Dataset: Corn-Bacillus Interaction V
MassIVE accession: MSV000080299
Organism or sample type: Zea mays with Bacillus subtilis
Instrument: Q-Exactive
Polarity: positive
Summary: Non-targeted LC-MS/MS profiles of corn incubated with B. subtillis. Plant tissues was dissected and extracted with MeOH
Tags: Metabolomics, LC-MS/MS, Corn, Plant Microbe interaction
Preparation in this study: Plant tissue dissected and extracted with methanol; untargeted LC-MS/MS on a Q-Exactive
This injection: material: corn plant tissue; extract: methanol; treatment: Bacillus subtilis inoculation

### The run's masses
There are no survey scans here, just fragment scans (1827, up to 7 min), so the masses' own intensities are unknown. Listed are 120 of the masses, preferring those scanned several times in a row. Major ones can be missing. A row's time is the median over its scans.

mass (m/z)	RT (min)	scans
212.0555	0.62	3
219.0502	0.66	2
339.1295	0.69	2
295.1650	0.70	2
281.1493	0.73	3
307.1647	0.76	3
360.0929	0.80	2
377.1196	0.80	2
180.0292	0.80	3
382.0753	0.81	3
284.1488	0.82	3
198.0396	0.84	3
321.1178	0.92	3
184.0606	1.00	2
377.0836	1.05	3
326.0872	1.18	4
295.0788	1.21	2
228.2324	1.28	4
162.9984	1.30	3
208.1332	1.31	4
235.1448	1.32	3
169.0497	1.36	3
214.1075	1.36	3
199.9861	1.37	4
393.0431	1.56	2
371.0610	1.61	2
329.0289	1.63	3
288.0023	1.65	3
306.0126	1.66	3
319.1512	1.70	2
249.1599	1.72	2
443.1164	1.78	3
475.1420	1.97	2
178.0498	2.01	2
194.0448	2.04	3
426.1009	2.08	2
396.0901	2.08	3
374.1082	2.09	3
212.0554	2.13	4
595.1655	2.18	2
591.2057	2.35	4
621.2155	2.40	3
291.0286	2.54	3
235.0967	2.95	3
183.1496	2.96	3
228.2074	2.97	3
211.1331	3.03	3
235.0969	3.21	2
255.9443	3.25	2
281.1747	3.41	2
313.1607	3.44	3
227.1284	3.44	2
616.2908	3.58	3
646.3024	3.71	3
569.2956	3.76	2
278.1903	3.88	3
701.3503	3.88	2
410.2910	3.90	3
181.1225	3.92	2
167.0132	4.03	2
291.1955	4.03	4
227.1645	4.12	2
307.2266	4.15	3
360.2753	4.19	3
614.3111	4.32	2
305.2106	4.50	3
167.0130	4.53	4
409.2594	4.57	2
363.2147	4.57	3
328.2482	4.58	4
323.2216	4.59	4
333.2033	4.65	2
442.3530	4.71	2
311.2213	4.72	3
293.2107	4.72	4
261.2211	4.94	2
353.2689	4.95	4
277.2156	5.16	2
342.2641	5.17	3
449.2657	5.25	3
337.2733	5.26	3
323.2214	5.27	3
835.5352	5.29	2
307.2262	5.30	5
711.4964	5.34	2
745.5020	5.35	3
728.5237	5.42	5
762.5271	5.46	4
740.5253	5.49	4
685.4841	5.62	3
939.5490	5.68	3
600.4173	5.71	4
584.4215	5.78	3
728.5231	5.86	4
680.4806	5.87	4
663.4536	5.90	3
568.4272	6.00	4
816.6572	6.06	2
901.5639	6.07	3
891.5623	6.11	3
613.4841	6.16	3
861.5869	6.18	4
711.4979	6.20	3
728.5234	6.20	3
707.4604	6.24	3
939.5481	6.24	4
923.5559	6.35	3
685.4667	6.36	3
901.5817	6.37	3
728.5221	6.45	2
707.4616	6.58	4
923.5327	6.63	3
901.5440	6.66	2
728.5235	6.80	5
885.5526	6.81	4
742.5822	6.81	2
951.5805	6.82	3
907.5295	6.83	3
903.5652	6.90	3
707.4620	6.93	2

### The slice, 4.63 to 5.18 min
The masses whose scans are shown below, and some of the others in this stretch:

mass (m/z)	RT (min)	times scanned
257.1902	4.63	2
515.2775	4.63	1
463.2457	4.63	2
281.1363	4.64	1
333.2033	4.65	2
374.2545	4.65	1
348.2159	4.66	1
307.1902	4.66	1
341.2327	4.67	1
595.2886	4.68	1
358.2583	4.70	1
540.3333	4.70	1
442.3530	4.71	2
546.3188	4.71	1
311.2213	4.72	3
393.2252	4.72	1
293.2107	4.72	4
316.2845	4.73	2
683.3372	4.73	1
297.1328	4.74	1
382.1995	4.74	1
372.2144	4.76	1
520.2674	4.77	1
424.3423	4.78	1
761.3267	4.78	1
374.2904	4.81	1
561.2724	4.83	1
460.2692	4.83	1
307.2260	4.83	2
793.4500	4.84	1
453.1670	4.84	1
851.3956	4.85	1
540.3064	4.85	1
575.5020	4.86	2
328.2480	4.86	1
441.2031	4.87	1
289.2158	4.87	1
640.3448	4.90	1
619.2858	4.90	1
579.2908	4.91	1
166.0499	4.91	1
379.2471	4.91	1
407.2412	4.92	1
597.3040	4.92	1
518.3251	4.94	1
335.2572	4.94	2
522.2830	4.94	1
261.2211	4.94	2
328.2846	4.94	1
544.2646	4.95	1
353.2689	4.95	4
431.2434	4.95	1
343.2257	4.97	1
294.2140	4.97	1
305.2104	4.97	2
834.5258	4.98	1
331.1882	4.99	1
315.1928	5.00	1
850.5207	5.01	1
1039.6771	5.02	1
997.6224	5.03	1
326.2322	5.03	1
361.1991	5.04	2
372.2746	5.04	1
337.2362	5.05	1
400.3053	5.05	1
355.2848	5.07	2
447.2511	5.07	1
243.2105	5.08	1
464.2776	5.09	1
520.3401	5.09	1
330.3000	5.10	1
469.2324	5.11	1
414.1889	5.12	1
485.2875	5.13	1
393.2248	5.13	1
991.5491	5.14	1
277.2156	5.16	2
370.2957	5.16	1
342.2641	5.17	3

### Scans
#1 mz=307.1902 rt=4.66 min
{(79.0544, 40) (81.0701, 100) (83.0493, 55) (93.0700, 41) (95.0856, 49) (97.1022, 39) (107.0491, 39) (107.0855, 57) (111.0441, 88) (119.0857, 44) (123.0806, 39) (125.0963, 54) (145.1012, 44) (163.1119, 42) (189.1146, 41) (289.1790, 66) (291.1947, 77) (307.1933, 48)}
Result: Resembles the [M+H-H2O]+ spectrum of FA 18:3;O2 (m/z 293.2111); the precursor differs by +O -H2. (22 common, 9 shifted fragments) Ion formula C18H27O4+. Treat the relationship as a lead only.
Fragment ions: 79.0544 C6H7+ | 81.0701 C6H9+ | 83.0493 C5H7O+ | 93.0700 C7H9+ | 95.0856 C7H11+ | 97.1022 C7H13+ | 107.0491 C7H7O+ | 107.0855 C8H11+ | 111.0441 C6H7O2+ | 119.0857 C9H11+ | 123.0806 C8H11O+ | 125.0963 C8H13O+ | 145.1012 C11H13+ | 163.1119 C11H15O+ | 289.1790 C18H25O3+ | 307.1933 C18H27O4+ precursor

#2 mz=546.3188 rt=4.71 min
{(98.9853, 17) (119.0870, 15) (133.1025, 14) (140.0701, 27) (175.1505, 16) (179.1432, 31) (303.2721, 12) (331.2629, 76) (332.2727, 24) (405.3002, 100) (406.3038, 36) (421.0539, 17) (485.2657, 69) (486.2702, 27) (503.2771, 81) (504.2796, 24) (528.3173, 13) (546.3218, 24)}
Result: C27H49NO8P+; most likely C27H48NO8P as [M+H]+. No structure assigned. Likely class: Glycerophospholipids.
Fragment ions: 98.9853 H4O4P+ | 140.0701 C7H10NO2+ | 179.1432 C12H19O+ | 331.2629 C22H35O2+ | 405.3002 C25H41O4+ | 485.2657 C25H42O7P+ | 503.2771 C25H44O8P+ | 546.3218 C27H49NO8P+ precursor

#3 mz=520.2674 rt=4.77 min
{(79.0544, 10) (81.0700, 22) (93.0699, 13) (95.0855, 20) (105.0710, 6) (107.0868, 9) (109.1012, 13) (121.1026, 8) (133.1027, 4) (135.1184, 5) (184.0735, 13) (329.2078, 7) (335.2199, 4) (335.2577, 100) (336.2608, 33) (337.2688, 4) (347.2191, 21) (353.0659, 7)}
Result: C24H43NO9P+; most likely C24H42NO9P as [M+H]+. No structure assigned. Likely class: Glycerophospholipids.
Fragment ions: 79.0544 C6H7+ | 81.0700 C6H9+ | 93.0699 C7H9+ | 95.0855 C7H11+ | 105.0710 C8H9+ | 109.1012 C8H13+ | 184.0735 C5H15NO4P+ | 329.2078 C14H34O6P+ | 335.2199 C20H31O4+ | 335.2577 C21H35O3+

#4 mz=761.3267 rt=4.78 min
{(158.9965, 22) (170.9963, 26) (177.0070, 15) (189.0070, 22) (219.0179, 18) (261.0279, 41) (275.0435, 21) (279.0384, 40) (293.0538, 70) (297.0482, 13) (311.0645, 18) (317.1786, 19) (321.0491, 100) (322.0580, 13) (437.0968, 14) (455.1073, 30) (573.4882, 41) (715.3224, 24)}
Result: Neutral losses: CH2O2 to 715.3224.

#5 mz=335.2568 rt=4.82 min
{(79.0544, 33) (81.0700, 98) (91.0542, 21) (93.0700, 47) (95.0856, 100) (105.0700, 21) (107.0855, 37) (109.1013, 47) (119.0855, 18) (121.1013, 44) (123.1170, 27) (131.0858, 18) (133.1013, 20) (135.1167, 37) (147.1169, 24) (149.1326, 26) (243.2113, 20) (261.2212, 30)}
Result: Formula candidates: C21H35O3+, score 0.56. If C21H35O3+: fragment formulas: 261.2212 C18H29O+, 243.2113 C18H27+, 149.1326 C11H17+, 147.1169 C11H15+, 135.1167 C10H15+, 133.1013 C10H13+, 131.0858 C10H11+, 123.1170 C9H15+, 121.1013 C9H13+, 119.0855 C9H11+, 109.1013 C8H13+, 107.0855 C8H11+, 105.0700 C8H9+, 95.0856 C7H11+, 93.0700 C7H9+, 91.0542 C7H7+, 81.0700 C6H9+, 79.0544 C6H7+.

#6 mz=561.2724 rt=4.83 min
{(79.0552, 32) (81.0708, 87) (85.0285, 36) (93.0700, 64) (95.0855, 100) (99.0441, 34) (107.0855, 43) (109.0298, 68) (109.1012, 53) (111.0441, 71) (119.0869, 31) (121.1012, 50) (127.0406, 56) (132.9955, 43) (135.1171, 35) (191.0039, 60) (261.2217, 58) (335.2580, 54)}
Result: Ion formula probably C27H45O10S+.
Fragment ions: 79.0552 C6H7+ | 81.0708 C6H9+ | 85.0285 C4H5O2+ | 93.0700 C7H9+ | 95.0855 C7H11+ | 99.0441 C5H7O2+ | 107.0855 C8H11+ | 109.1012 C8H13+ | 111.0441 C6H7O2+ | 121.1012 C9H13+ | 132.9955 C4H5O3S+ | 135.1171 C10H15+ | 261.2217 C18H29O+ | 335.2580 C21H35O3+

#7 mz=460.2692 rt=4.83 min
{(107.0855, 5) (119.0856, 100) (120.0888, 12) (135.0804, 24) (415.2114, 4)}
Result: Ion formula probably C26H38NO6+. A better scan would help confirm this.
Fragment ions: 107.0855 C8H11+ | 119.0856 C9H11+ | 135.0804 C9H11O+ | 415.2114 C24H31O6+

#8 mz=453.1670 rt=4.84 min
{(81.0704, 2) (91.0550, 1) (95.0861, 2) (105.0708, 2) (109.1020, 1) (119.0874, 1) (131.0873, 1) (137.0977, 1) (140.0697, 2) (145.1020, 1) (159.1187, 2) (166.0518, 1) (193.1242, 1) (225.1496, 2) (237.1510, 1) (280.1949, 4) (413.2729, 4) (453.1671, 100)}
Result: Fragments with one fitting formula: 145.1020 C11H13+, 109.1020 C8H13+, 105.0708 C8H9+, 95.0861 C7H11+, 91.0550 C7H7+, 81.0704 C6H9+. Often a marker: 91.0550 (benzyl or tropylium); isomers are possible.

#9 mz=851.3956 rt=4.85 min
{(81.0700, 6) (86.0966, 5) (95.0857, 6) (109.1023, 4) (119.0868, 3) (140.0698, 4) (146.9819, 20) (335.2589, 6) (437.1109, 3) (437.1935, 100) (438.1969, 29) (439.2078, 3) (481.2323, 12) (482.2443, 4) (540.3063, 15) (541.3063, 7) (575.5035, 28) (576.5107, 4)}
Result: Ion formula probably C48H60NaO12+.
Fragment ions: 81.0700 C6H9+ | 95.0857 C7H11+ | 335.2589 C21H35O3+ | 481.2323 C30H34NaO4+ | 541.3063 C37H42NaO2+

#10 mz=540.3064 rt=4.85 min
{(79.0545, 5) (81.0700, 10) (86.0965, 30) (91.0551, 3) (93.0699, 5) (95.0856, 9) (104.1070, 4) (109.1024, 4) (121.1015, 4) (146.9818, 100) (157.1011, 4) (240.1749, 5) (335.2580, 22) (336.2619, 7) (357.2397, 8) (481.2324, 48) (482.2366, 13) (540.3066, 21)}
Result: A weak lead: LPC 18:3, C26H48NO7P, [M+Na]+.
Fragment ions: 79.0545 C6H7+ | 81.0700 C6H9+ | 86.0965 C5H12N+ | 93.0699 C7H9+ | 95.0856 C7H11+ | 121.1015 C9H13+ | 146.9818 C2H5NaO4P+ | 240.1749 C17H22N+ | 481.2324 C23H39NaO7P+ | 540.3066 C26H48NNaO7P+ precursor

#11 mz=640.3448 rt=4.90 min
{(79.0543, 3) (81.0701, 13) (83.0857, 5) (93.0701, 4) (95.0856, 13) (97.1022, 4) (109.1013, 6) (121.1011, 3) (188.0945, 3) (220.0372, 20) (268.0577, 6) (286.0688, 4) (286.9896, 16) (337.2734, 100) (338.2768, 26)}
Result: The ion is C29H55NO12P+. Likely class: Glycerophospholipids.
Fragment ions: 81.0701 C6H9+ | 83.0857 C6H11+ | 93.0701 C7H9+ | 95.0856 C7H11+ | 109.1013 C8H13+ | 220.0372 C7H11NO5P+ | 268.0577 C8H15NO7P+ | 337.2734 C21H37O3+

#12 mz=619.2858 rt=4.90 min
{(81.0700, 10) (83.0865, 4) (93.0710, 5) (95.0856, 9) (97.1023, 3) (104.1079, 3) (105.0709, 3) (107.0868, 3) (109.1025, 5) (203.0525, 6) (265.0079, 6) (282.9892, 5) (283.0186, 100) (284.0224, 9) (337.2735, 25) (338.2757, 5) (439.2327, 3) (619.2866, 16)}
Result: [M+Na]+ of LPI 18:2, C27H49O12P.
Fragment ions: 81.0700 C6H9+ | 83.0865 C6H11+ | 93.0710 C7H9+ | 95.0856 C7H11+ | 203.0525 C6H12NaO6+ | 265.0079 C6H11NaO8P+ | 283.0186 C6H13NaO9P+ | 619.2866 C27H49NaO12P+ precursor

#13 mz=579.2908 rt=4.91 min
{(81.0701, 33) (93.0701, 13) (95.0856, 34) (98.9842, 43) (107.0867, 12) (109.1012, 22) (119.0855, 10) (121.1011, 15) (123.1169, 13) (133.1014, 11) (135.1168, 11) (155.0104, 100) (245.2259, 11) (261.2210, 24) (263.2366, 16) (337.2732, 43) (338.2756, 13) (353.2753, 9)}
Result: Ion formula probably C27H48O11P+. Likely class: Glycerophospholipids.
Fragment ions: 81.0701 C6H9+ | 93.0701 C7H9+ | 95.0856 C7H11+ | 98.9842 H4O4P+ | 109.1012 C8H13+ | 119.0855 C9H11+ | 121.1011 C9H13+ | 123.1169 C9H15+ | 133.1014 C10H13+ | 135.1168 C10H15+ | 155.0104 C3H8O5P+ | 245.2259 C18H29+ | 261.2210 C18H29O+ | 263.2366 C18H31O+ | 337.2732 C21H37O3+

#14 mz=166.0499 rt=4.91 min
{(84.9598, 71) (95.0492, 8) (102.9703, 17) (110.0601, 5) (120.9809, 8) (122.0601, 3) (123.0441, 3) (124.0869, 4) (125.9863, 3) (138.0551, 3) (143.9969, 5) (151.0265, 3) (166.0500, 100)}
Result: Likely calcium adduct ion: CaC2H12N3O3+.

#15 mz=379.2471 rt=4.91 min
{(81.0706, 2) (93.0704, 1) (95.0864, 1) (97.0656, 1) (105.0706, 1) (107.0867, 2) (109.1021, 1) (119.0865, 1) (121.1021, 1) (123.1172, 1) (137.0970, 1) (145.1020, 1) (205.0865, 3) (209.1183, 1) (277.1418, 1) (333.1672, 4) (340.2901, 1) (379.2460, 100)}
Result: Ion formula probably C22H35O5+.
Chance of each structure for C22H34O5 [M+H]+: vitexilactone, CC(=O)OC1CC(C)C(O)(CCC2=CC(=O)OC2)C2(C)CCCC(C)(C)C12: 0.15 | CC1C2(CC3C(C)(C)CCCC3(C)C1(O)CCC1=CC(=O)OC1)OCCO2: 0.09 | CC(=O)OC1CC(C)C(O)(CCC2=CCOC2=O)C2(C)CCCC(C)(C)C12: 0.03 | something else: 0.73
Fragment ions: 81.0706 C6H9+ | 93.0704 C7H9+ | 95.0864 C7H11+ | 97.0656 C6H9O+ | 105.0706 C8H9+ | 109.1021 C8H13+ | 119.0865 C9H11+ | 121.1021 C9H13+ | 123.1172 C9H15+ | 137.0970 C9H13O+ | 145.1020 C11H13+ | 205.0865 C12H13O3+ | 209.1183 C12H17O3+ | 277.1418 C16H21O4+ | 379.2460 C22H35O5+ precursor

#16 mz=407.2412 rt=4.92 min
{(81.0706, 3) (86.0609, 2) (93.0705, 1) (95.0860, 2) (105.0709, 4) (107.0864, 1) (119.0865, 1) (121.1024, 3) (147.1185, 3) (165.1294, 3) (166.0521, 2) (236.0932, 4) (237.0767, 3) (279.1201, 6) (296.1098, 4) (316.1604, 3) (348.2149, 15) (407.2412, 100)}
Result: The ion is C21H36NaO6+. This ion alone may not settle the call.

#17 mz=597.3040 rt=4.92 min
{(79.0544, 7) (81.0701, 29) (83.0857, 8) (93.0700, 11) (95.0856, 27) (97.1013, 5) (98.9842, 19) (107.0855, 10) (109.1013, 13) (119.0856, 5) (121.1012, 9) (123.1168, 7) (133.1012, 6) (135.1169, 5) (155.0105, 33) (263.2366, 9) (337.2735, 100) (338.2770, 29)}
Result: Elutes with scan 12, and the two masses fit one molecule, C27H49O12P, as [M+Na]+ there and [M+H]+ here. A weak lead: LPI 18:2, C27H49O12P, [M+H]+.
Fragment ions: 79.0544 C6H7+ | 81.0701 C6H9+ | 83.0857 C6H11+ | 93.0700 C7H9+ | 95.0856 C7H11+ | 97.1013 C7H13+ | 98.9842 H4O4P+ | 107.0855 C8H11+ | 109.1013 C8H13+ | 119.0856 C9H11+ | 121.1012 C9H13+ | 123.1168 C9H15+ | 133.1012 C10H13+ | 135.1169 C10H15+ | 155.0105 C3H8O5P+ | 263.2366 C18H31O+ | 337.2735 C21H37O3+

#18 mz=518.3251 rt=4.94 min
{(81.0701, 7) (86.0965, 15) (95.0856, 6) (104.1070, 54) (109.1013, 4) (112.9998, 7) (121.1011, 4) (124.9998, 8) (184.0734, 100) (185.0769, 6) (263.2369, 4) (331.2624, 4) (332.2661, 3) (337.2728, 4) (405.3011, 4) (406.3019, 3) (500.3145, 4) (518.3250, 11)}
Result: Appears at about the same time as scan 10, and together they fit one molecule, C26H48NO7P, as [M+Na]+ there and [M+H]+ here. LPC 18:3, C26H48NO7P, [M+H]+; lysophosphatidylcholine by its class-specific fragments. Double-bond position and branching are not determined.
Fragment ions: 81.0701 C6H9+ | 86.0965 C5H12N+ | 95.0856 C7H11+ | 104.1070 C5H14NO+ | 109.1013 C8H13+ | 112.9998 CH6O4P+ | 124.9998 C2H6O4P+ | 184.0734 C5H15NO4P+ | 500.3145 C26H47NO6P+ | 518.3250 C26H49NO7P+ precursor

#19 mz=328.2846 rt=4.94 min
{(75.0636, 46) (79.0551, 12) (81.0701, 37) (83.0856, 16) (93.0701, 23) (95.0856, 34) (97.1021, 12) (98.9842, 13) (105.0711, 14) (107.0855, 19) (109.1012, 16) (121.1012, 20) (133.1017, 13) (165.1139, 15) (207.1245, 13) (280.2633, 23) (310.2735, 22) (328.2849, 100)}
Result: The ion is C19H38NO3+. A better scan would help confirm this.
Fragment ions: 79.0551 C6H7+ | 81.0701 C6H9+ | 83.0856 C6H11+ | 93.0701 C7H9+ | 95.0856 C7H11+ | 97.1021 C7H13+ | 107.0855 C8H11+ | 109.1012 C8H13+ | 121.1012 C9H13+ | 133.1017 C10H13+ | 165.1139 C10H15NO+• | 280.2633 C18H34NO+ | 310.2735 C19H36NO2+ | 328.2849 C19H38NO3+ precursor

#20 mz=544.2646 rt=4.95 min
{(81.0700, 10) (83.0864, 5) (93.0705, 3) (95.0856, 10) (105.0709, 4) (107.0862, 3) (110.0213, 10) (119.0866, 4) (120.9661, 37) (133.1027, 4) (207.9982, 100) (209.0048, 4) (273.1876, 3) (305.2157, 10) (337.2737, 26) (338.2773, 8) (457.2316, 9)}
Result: Probably LPS 18:2, C24H44NO9P, as [M+Na]+.
Fragment ions: 81.0700 C6H9+ | 83.0864 C6H11+ | 95.0856 C7H11+ | 110.0213 C3H5NNaO2+ | 119.0866 C9H11+ | 207.9982 C3H8NNaO6P+ | 337.2737 C21H37O3+ | 457.2316 C21H39NaO7P+

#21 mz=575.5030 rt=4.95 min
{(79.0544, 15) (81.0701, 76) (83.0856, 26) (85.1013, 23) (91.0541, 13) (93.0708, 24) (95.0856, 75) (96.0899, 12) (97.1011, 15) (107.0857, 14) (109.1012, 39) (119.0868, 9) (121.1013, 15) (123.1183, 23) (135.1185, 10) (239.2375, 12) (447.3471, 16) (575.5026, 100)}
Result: Formula candidates: C37H67O4+, score 0.59. If right, neutral C37H66O4, [M+H]+. If C37H67O4+: assigned product ions: 447.3471 C28H47O4+, 239.2375 C16H31O+, 121.1013 C9H13+, 109.1012 C8H13+, 107.0857 C8H11+, 97.1011 C7H13+, 95.0856 C7H11+, 93.0708 C7H9+, 91.0541 C7H7+, 85.1013 C6H13+, 83.0856 C6H11+, 81.0701 C6H9+, 79.0544 C6H7+.

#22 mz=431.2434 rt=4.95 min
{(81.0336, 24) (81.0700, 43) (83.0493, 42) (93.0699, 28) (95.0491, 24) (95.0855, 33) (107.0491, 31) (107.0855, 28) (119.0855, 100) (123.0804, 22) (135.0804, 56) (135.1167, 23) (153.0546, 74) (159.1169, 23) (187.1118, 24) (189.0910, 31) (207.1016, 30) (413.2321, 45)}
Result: The ion is C25H35O6+.
Fragment ions: 81.0336 C5H5O+ | 81.0700 C6H9+ | 83.0493 C5H7O+ | 93.0699 C7H9+ | 95.0491 C6H7O+ | 95.0855 C7H11+ | 107.0491 C7H7O+ | 107.0855 C8H11+ | 119.0855 C9H11+ | 123.0804 C8H11O+ | 135.0804 C9H11O+ | 135.1167 C10H15+ | 153.0546 C8H9O3+ | 159.1169 C12H15+ | 187.1118 C13H15O+ | 189.0910 C12H13O2+ | 207.1016 C12H15O3+ | 413.2321 C25H33O5+

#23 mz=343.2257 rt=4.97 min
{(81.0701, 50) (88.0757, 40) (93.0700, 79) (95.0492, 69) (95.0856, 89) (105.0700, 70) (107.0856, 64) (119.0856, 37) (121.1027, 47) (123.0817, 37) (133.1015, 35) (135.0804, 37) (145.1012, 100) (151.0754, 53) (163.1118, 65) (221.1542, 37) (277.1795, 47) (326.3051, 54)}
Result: Fragments with one fitting formula: 145.1012 C11H13+, 133.1015 C10H13+, 119.0856 C9H11+, 107.0856 C8H11+, 105.0700 C8H9+, 95.0856 C7H11+, 93.0700 C7H9+, 88.0757 C4H10NO+, 81.0701 C6H9+.

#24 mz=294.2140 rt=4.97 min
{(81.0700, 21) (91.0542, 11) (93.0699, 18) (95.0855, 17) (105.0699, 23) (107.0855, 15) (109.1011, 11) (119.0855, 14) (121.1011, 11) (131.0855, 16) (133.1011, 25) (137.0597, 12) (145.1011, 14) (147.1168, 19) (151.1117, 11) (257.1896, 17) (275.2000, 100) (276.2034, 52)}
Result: The ion is C18H29O3+. The selected precursor is its M+1 isotope peak.

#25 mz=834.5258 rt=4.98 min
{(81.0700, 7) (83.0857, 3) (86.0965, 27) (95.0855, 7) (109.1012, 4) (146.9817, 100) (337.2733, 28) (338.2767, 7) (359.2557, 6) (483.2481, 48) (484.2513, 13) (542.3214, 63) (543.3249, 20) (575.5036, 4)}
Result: Fragments with one fitting formula: 95.0855 C7H11+, 86.0965 C5H12N+, 81.0700 C6H9+. Often a marker: 86.0965 (leucine or isoleucine immonium); isomers are possible.

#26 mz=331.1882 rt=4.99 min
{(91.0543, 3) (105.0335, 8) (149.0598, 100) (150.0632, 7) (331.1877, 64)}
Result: Tentatively 2-(2-heptoxyethoxy)ethyl benzoate, CCCCCCCOCCOCCOC(=O)c1ccccc1 (C18H28O4, [M+Na]+).
Chance of each structure for C18H28O4 [M+Na]+: 2-(2-heptoxyethoxy)ethyl benzoate, CCCCCCCOCCOCCOC(=O)c1ccccc1: 0.57 | something else: 0.43
Fragment ions: 105.0335 C7H5O+ | 149.0598 C9H9O2+ | 331.1877 C18H28NaO4+ precursor

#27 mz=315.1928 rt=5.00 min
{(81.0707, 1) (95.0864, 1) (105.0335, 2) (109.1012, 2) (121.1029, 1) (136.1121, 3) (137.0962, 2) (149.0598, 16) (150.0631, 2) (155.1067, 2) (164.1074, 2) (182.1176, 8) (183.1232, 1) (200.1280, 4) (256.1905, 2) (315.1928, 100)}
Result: Ion formula probably C18H28NaO3+.
Chance of each structure for C18H28O3 [M+Na]+: 2-nonoxyethyl benzoate, CCCCCCCCCOCCOC(=O)c1ccccc1: 0.50 | something else: 0.50
Fragment ions: 81.0707 C6H9+ | 95.0864 C7H11+ | 105.0335 C7H5O+ | 109.1012 C8H13+ | 137.0962 C9H13O+ | 149.0598 C9H9O2+ | 155.1067 C9H15O2+ | 315.1928 C18H28NaO3+ precursor

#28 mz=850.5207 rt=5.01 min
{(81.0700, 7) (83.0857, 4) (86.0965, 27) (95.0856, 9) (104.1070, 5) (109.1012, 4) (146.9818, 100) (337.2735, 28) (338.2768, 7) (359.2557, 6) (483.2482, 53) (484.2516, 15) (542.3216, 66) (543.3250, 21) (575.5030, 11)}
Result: Fragments with one fitting formula: 104.1070 C5H14NO+, 95.0856 C7H11+, 86.0965 C5H12N+, 81.0700 C6H9+.

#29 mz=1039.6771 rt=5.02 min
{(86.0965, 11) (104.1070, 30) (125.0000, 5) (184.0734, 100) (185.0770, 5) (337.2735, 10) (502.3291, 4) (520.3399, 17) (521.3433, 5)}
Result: Ion formula probably C52H101N2O14P2+. Likely class: Glycerophospholipids.
Fragment ions: 86.0965 C5H12N+ | 104.1070 C5H14NO+ | 125.0000 C2H6O4P+ | 184.0734 C5H15NO4P+ | 337.2735 C21H37O3+

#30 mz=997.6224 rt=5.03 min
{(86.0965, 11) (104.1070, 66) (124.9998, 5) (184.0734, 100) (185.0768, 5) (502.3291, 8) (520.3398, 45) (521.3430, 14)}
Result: Fragments with one fitting formula: 104.1070 C5H14NO+, 86.0965 C5H12N+. Often a marker: 104.1070 (choline); isomers are possible.

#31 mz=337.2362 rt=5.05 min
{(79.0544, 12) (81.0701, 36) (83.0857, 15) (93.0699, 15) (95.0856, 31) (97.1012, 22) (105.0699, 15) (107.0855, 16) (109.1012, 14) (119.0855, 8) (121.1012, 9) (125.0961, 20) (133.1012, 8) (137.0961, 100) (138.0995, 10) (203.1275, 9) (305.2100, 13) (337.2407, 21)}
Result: The ion is C20H33O4+.
Fragment ions: 79.0544 C6H7+ | 81.0701 C6H9+ | 83.0857 C6H11+ | 93.0699 C7H9+ | 95.0856 C7H11+ | 97.1012 C7H13+ | 105.0699 C8H9+ | 107.0855 C8H11+ | 109.1012 C8H13+ | 119.0855 C9H11+ | 121.1012 C9H13+ | 125.0961 C8H13O+ | 133.1012 C10H13+ | 137.0961 C9H13O+ | 203.1275 C10H19O4+ | 305.2100 C19H29O3+ | 337.2407 C20H33O4+ precursor

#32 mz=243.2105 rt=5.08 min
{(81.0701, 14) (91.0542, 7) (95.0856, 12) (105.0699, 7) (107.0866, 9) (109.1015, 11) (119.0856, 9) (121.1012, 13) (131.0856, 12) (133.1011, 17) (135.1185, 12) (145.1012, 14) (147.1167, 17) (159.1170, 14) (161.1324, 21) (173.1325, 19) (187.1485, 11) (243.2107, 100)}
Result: The ion is C18H27+.
Fragment ions: 81.0701 C6H9+ | 91.0542 C7H7+ | 95.0856 C7H11+ | 105.0699 C8H9+ | 109.1015 C8H13+ | 119.0856 C9H11+ | 121.1012 C9H13+ | 131.0856 C10H11+ | 133.1011 C10H13+ | 145.1012 C11H13+ | 147.1167 C11H15+ | 159.1170 C12H15+ | 161.1324 C12H17+ | 173.1325 C13H17+ | 187.1485 C14H19+ | 243.2107 C18H27+ precursor

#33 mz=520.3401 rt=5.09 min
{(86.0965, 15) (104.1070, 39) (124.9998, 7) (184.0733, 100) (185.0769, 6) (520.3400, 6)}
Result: Lipid: LPC 18:2 (C26H50NO7P, [M+H]+).
Fragment ions: 86.0965 C5H12N+ | 104.1070 C5H14NO+ | 124.9998 C2H6O4P+ | 184.0733 C5H15NO4P+ | 520.3400 C26H51NO7P+ precursor

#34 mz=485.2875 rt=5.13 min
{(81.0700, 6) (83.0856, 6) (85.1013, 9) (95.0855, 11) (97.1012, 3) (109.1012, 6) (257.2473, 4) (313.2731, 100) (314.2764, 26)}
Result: Tentative: LPG 16:0 (C22H45O9P, [M+H]+). The spectrum gives chain length, not branching or attachment site. Belongs to lysophosphatidylglycerol.
Fragment ions: 109.1012 C8H13+ | 257.2473 C16H33O2+ | 313.2731 C19H37O3+

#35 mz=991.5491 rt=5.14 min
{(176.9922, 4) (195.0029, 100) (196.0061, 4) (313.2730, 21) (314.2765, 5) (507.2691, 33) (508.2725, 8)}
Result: Appears at about the same time as scan 34, and the two masses fit one molecule, C22H45O9P, as [M+H]+ there and [2M+Na]+ here. That would make the ion C44H90NaO18P2+.
Fragment ions: 176.9922 C3H7NaO5P+ | 195.0029 C3H9NaO6P+ | 313.2730 C19H37O3+

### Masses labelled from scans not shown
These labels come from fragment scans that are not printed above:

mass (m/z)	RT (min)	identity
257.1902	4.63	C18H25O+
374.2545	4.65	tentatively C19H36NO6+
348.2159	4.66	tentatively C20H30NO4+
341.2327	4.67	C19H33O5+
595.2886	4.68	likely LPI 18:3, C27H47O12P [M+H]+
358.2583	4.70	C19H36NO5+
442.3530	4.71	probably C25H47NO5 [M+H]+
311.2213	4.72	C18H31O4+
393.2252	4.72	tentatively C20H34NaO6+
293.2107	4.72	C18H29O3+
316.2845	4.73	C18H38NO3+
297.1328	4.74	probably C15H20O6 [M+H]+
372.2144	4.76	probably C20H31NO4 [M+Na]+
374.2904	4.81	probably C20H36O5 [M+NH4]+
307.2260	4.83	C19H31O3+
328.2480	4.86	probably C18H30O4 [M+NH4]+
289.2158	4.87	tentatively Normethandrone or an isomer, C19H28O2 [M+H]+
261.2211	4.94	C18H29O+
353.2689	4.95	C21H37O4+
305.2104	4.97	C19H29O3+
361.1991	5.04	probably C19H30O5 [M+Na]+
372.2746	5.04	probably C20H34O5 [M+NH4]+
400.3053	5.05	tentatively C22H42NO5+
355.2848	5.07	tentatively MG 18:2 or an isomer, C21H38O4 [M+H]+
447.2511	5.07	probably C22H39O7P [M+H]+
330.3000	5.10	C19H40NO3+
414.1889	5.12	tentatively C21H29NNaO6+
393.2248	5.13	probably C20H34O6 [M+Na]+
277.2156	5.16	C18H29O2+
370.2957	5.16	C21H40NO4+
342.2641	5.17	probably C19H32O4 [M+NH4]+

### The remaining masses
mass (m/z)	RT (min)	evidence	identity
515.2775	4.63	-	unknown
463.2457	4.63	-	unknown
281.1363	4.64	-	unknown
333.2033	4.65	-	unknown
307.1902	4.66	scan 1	C18H27O4+
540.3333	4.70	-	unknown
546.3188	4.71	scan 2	probably C27H48NO8P [M+H]+
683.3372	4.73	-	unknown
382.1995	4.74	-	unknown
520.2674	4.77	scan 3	probably C24H42NO9P [M+H]+
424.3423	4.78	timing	probably [M+H-H2O]+ of the molecule that gives 442.3530 (C25H47NO5)
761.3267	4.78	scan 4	unknown
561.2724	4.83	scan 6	tentatively C27H45O10S+
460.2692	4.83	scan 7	tentatively C26H38NO6+
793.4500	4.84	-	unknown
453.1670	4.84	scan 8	unknown
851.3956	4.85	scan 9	tentatively C48H60NaO12+
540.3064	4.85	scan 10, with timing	probably [M+Na]+ of the molecule that gives 518.3251 (LPC 18:3)
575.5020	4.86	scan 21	unknown
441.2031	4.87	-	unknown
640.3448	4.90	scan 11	C29H55NO12P+
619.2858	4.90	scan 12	LPI 18:2, C27H49O12P [M+Na]+
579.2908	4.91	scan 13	tentatively C27H48O11P+
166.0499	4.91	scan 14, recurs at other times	probably a calcium adduct ion (perhaps background, or a peak's tail)
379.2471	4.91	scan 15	tentatively C22H35O5+
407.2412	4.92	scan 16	probably C21H36NaO6+
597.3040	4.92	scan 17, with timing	probably [M+H]+ of the molecule that gives 619.2858 (LPI 18:2)
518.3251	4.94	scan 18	LPC 18:3, C26H48NO7P [M+H]+
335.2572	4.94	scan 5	unknown
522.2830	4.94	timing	probably [M+H]+ of the molecule that gives 544.2646 (likely LPS 18:2)
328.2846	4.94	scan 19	probably C19H38NO3+
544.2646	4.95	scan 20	likely LPS 18:2, C24H44NO9P [M+Na]+
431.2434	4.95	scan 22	C25H35O6+
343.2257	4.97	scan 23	unknown
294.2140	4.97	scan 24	perhaps an isotope peak of C18H29O3+
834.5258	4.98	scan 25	unknown
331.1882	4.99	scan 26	tentatively 2-(2-heptoxyethoxy)ethyl benzoate, C18H28O4 [M+Na]+, usually a lab contaminant
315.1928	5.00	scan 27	tentatively C18H28NaO3+
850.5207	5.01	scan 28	unknown
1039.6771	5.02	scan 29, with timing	probably [2M+H]+ of the molecule that gives 520.3401 (LPC 18:2)
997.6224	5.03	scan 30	unknown
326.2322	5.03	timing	probably [M+NH4]+ of the molecule that gives 331.1882 (tentatively 2-(2-heptoxyethoxy)ethyl benzoate), usually a lab contaminant
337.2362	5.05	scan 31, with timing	probably [M+H-H2O]+ of the molecule that gives 372.2746 (C20H34O5)
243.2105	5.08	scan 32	C18H27+
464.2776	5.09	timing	probably [M+NH4]+ of the molecule that gives 447.2511 (C22H39O7P)
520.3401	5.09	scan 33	LPC 18:2, C26H50NO7P [M+H]+
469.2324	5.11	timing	probably [M+Na]+ of the molecule that gives 447.2511 (C22H39O7P)
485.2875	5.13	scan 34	tentatively LPG 16:0 or an isomer, C22H45O9P [M+H]+
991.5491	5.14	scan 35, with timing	probably [2M+Na]+ of the molecule that gives 485.2875 (tentatively LPG 16:0 or an isomer)

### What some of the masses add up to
- At 4.71 min, 2 masses probably come from one molecule, C25H47NO5: 442.3530 [M+H]+ and 424.3423 [M+H-H2O]+.
- At 4.90 min, 2 masses probably come from one molecule, LPI 18:2 (C27H49O12P): 619.2858 [M+Na]+ and 597.3040 [M+H]+.
- At 4.94 min, 2 masses probably come from one molecule, LPC 18:3 (C26H48NO7P): 518.3251 [M+H]+ and 540.3064 [M+Na]+.
- At 4.95 min, 2 masses probably come from one molecule, likely LPS 18:2 (C24H44NO9P): 544.2646 [M+Na]+ and 522.2830 [M+H]+.
- At 4.99 min, 2 masses probably come from one molecule, tentatively 2-(2-heptoxyethoxy)ethyl benzoate (C18H28O4), usually a lab contaminant: 331.1882 [M+Na]+ and 326.2322 [M+NH4]+.
- At 5.04 min, 2 masses probably come from one molecule, C20H34O5: 372.2746 [M+NH4]+ and 337.2362 [M+H-H2O]+.
- At 5.07 min, 3 masses probably come from one molecule, C22H39O7P: 447.2511 [M+H]+, 469.2324 [M+Na]+ and 464.2776 [M+NH4]+.
- At 5.09 min, 2 masses probably come from one molecule, LPC 18:2 (C26H50NO7P): 520.3401 [M+H]+ and 1039.6771 [2M+H]+.
- At 5.13 min, 2 masses probably come from one molecule, tentatively LPG 16:0 or an isomer (C22H45O9P): 485.2875 [M+H]+ and 991.5491 [2M+Na]+.